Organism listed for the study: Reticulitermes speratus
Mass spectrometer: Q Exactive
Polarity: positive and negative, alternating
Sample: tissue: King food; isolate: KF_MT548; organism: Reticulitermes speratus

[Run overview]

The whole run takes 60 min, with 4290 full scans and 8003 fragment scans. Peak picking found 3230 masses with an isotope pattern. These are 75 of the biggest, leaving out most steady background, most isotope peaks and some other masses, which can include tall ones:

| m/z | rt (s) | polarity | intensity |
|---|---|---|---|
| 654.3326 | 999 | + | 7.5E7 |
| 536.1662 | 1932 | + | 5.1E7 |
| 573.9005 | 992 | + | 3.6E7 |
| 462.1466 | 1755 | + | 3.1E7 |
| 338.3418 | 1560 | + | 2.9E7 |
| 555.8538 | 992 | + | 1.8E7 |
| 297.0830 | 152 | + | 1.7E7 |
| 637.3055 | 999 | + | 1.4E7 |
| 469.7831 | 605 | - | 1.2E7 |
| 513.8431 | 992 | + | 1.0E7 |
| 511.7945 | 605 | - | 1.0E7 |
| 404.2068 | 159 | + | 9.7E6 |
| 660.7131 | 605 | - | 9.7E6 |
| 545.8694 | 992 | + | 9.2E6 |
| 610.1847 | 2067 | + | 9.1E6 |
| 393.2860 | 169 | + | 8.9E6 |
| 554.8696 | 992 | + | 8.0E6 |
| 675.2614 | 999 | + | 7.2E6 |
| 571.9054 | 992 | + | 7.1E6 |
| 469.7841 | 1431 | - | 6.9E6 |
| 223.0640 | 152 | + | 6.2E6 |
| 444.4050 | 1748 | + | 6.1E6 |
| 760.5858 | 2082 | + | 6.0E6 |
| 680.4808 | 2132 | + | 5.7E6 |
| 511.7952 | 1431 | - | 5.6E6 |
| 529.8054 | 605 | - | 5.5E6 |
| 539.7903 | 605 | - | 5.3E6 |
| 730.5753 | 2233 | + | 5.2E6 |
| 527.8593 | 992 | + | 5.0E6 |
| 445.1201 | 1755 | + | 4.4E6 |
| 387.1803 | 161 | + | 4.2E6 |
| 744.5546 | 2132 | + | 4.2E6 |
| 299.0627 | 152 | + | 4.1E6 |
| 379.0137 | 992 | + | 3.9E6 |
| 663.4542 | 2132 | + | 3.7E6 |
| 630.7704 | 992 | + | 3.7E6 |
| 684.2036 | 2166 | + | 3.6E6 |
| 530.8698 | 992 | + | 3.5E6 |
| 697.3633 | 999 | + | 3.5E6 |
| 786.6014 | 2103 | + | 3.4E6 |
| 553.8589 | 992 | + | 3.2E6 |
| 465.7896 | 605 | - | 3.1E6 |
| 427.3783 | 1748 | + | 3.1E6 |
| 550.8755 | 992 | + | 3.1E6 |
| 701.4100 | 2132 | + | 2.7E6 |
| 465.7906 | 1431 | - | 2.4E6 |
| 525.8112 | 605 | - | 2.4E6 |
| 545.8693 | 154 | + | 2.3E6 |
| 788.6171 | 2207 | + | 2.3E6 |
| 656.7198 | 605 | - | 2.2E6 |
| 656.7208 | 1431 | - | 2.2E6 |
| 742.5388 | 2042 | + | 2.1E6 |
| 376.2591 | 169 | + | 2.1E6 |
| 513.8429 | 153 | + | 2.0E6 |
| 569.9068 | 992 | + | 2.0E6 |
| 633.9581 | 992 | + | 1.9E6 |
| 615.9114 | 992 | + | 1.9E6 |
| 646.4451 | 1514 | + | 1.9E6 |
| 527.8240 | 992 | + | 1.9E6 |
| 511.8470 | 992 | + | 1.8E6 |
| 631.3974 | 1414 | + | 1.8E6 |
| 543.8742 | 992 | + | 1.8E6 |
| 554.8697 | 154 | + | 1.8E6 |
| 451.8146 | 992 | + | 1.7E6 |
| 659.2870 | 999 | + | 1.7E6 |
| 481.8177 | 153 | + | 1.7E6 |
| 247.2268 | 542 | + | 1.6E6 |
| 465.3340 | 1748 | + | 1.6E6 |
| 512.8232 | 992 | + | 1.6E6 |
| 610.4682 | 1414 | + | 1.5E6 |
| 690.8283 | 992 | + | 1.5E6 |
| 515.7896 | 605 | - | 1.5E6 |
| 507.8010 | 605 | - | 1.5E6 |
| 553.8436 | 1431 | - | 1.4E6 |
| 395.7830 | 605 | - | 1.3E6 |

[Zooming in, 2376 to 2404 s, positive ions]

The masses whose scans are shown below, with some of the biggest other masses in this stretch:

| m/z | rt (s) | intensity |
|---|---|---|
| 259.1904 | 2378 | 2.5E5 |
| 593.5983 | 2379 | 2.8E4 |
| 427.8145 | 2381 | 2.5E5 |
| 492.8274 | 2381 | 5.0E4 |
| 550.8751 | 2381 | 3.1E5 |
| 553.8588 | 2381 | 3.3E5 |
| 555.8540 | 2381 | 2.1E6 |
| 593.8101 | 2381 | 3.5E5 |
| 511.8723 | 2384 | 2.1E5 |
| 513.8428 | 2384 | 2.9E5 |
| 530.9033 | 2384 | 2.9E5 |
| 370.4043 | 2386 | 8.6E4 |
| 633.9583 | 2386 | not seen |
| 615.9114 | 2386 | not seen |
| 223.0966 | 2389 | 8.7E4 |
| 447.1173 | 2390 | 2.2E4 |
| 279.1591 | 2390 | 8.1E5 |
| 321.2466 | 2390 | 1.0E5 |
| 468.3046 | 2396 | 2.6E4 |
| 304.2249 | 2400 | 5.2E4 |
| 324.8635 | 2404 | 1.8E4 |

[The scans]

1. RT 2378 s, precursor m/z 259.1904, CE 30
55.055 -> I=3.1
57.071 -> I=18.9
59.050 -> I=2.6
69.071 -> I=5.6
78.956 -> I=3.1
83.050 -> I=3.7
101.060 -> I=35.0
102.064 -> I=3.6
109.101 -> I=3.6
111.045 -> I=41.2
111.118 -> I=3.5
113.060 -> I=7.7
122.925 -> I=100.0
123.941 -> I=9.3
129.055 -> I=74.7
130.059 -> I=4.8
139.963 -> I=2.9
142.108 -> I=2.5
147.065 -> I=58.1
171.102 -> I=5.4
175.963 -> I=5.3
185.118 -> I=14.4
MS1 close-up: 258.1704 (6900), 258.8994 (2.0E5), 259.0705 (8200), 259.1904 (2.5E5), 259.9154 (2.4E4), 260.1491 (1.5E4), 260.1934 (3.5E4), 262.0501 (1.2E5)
Composition C14H27O4+; not identified further.
Fragment ions: 57.071: C4H9+; 69.071: C5H9+; 101.060: C5H9O2+; 111.045: C6H7O2+; 113.060: C6H9O2+; 129.055: C6H9O3+; 147.065: C6H11O4+; 171.102: C9H15O3+ (loss of C5H12O); 185.118: C10H17O3+ (loss of C4H10O)

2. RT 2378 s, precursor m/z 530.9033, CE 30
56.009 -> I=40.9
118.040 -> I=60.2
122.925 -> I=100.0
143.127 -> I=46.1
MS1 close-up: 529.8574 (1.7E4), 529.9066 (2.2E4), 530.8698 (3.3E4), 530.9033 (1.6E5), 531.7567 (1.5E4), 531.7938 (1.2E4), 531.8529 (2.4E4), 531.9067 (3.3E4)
Reads as inorganic or metal-containing ion. This scan alone may not settle the call.

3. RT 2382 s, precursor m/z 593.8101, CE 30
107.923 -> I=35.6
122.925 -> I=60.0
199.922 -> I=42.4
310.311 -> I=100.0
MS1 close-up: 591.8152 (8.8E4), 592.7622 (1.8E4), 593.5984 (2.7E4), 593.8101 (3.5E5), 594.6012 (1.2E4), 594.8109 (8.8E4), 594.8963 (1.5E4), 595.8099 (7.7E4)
Reads as inorganic or metal-containing ion.

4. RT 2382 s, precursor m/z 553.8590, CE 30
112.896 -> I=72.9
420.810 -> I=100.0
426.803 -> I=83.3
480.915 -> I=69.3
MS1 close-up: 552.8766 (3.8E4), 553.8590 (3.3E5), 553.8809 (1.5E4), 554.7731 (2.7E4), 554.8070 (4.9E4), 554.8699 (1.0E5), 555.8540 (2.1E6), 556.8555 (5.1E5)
Reads as inorganic or metal-containing ion.

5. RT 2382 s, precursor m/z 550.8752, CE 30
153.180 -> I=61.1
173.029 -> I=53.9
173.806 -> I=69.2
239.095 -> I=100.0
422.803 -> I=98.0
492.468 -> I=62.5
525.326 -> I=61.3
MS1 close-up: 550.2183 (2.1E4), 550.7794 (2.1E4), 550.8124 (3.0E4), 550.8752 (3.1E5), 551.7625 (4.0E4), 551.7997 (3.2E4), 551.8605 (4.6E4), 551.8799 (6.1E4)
Reads as inorganic or metal-containing ion. This scan alone may not settle the call.

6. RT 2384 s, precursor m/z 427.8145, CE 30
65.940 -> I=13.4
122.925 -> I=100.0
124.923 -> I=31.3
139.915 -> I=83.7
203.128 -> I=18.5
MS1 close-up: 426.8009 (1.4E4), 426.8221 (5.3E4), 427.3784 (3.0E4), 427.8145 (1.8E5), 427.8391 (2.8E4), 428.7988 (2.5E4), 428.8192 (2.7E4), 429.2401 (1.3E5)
Reads as inorganic or metal-containing ion.

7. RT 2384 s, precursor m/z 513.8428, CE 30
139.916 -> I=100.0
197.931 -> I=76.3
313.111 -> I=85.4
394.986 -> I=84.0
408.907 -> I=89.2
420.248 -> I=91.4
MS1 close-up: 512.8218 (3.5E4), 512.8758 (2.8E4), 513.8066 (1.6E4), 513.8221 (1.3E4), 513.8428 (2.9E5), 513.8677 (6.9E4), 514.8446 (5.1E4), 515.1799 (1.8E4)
Reads as inorganic or metal-containing ion.

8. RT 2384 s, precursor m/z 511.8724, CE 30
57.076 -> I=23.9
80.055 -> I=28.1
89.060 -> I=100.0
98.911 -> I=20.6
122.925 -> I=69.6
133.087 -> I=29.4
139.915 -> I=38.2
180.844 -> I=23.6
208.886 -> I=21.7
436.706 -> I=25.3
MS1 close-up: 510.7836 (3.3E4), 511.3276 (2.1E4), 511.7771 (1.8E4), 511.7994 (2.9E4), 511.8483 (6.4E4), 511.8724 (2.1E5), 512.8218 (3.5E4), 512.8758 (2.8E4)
Reads as inorganic or metal-containing ion. This scan alone may not settle the call.

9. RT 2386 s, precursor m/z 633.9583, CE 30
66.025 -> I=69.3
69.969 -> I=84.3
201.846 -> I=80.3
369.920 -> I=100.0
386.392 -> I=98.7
Reads as inorganic or metal-containing ion.

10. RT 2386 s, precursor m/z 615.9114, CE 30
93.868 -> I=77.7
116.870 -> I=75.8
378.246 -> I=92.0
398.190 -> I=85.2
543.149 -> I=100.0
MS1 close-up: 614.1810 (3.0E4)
Reads as inorganic or metal-containing ion. This scan alone may not settle the call.

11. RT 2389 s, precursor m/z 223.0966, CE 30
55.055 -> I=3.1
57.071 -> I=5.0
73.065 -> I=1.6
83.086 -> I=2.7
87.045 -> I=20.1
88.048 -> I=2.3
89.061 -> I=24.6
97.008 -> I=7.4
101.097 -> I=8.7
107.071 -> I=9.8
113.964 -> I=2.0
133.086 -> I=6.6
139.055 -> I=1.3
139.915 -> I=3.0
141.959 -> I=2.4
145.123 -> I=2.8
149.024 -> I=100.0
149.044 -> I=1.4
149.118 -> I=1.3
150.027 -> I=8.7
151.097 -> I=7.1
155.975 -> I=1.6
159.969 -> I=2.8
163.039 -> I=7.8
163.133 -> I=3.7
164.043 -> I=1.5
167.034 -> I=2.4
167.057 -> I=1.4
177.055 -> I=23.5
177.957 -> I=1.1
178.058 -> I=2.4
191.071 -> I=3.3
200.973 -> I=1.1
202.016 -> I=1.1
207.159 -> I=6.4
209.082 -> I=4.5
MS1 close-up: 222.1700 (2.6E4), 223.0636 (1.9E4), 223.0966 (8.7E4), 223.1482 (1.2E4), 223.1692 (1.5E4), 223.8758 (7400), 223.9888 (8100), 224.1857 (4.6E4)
[M+H]+ of C12H14O4, probably Diethyl phthalate, CCOC(=O)c1ccccc1C(=O)OCC.
Ranked candidates for C12H14O4 [M+H]+: Diethyl phthalate, CCOC(=O)c1ccccc1C(=O)OCC 85%; not listed 15%
Fragment ions: 57.071: C4H9+; 87.045: C4H7O2+; 89.061: C4H9O2+; 107.071: C4H11O3+; 149.024: C8H5O3+ (loss of C4H10O); 163.039: C9H7O3+ (loss of C3H8O); 177.055: C10H9O3+ (loss of C2H6O); 209.082: C11H13O4+ (loss of CH2)

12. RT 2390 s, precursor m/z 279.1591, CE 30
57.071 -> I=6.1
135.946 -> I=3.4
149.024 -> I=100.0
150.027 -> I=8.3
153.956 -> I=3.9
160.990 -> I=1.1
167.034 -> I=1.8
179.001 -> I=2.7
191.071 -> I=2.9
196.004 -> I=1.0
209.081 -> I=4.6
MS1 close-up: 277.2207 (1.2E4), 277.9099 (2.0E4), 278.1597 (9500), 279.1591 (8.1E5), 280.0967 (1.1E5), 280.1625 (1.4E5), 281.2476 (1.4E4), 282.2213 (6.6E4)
Tentatively Dibutyl phthalate, CCCCOC(=O)c1ccccc1C(=O)OCCCC or a related isomer (C16H22O4, [M+H]+).
Fragment ions: 57.071: C4H9+; 149.024: C8H5O3+; 209.081: C11H13O4+ (loss of C5H10)

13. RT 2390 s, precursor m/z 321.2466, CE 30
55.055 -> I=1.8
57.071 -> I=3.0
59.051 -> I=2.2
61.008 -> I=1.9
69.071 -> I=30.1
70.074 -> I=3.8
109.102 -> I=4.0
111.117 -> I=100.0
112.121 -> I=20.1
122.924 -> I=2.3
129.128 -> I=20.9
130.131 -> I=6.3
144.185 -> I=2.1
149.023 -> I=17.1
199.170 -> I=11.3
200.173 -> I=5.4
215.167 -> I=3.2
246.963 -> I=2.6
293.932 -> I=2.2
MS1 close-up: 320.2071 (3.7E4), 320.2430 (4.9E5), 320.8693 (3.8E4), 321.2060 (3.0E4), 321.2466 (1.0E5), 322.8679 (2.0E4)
Likely formula C16H30O5 ([M+NH4]+, ion C16H34NO5+). The selected precursor is its M+1 isotope peak.

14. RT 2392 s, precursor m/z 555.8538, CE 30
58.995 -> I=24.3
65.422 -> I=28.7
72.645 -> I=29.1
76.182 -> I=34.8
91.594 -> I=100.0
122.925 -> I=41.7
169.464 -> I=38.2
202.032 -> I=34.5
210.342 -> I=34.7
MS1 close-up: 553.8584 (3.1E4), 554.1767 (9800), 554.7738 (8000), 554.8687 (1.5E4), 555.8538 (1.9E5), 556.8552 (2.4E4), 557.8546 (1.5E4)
Reads as inorganic or metal-containing ion. This scan alone may not settle the call.

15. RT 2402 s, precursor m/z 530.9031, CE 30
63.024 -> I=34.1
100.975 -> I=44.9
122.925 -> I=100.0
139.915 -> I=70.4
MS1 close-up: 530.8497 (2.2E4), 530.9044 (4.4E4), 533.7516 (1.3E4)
Reads as inorganic or metal-containing ion.

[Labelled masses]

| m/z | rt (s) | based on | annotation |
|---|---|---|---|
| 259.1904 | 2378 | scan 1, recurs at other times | C14H27O4+ (perhaps background, or a peak's tail) |
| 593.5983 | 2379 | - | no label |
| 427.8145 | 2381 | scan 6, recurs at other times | probably an inorganic or metal-containing ion (perhaps background, or a peak's tail) |
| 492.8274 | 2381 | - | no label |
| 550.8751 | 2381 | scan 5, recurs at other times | probably an inorganic or metal-containing ion (perhaps background, or a peak's tail) |
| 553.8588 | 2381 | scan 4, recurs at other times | probably an inorganic or metal-containing ion (perhaps background, or a peak's tail) |
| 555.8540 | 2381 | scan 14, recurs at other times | probably an inorganic or metal-containing ion (perhaps background, or a peak's tail) |
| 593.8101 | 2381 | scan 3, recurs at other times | probably an inorganic or metal-containing ion (perhaps background, or a peak's tail) |
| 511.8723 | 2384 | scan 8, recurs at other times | probably an inorganic or metal-containing ion (perhaps background, or a peak's tail) |
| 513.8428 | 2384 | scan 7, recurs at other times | probably an inorganic or metal-containing ion (perhaps background, or a peak's tail) |
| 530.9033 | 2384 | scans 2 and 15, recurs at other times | probably an inorganic or metal-containing ion (perhaps background, or a peak's tail) |
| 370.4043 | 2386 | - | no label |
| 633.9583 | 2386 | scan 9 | probably an inorganic or metal-containing ion (not in the survey scan, so doubtful) |
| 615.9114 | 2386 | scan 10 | probably an inorganic or metal-containing ion (not in the survey scan, so doubtful) |
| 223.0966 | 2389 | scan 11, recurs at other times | likely Diethyl phthalate, C12H14O4 [M+H]+, usually a lab contaminant (perhaps background, or a peak's tail) |
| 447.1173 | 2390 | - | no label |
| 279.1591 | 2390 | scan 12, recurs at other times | tentatively Dibutyl phthalate or an isomer, C16H22O4 [M+H]+, usually a lab contaminant (perhaps background, or a peak's tail) |
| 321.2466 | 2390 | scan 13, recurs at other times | perhaps an isotope peak of C16H34NO5+ (perhaps background, or a peak's tail) |
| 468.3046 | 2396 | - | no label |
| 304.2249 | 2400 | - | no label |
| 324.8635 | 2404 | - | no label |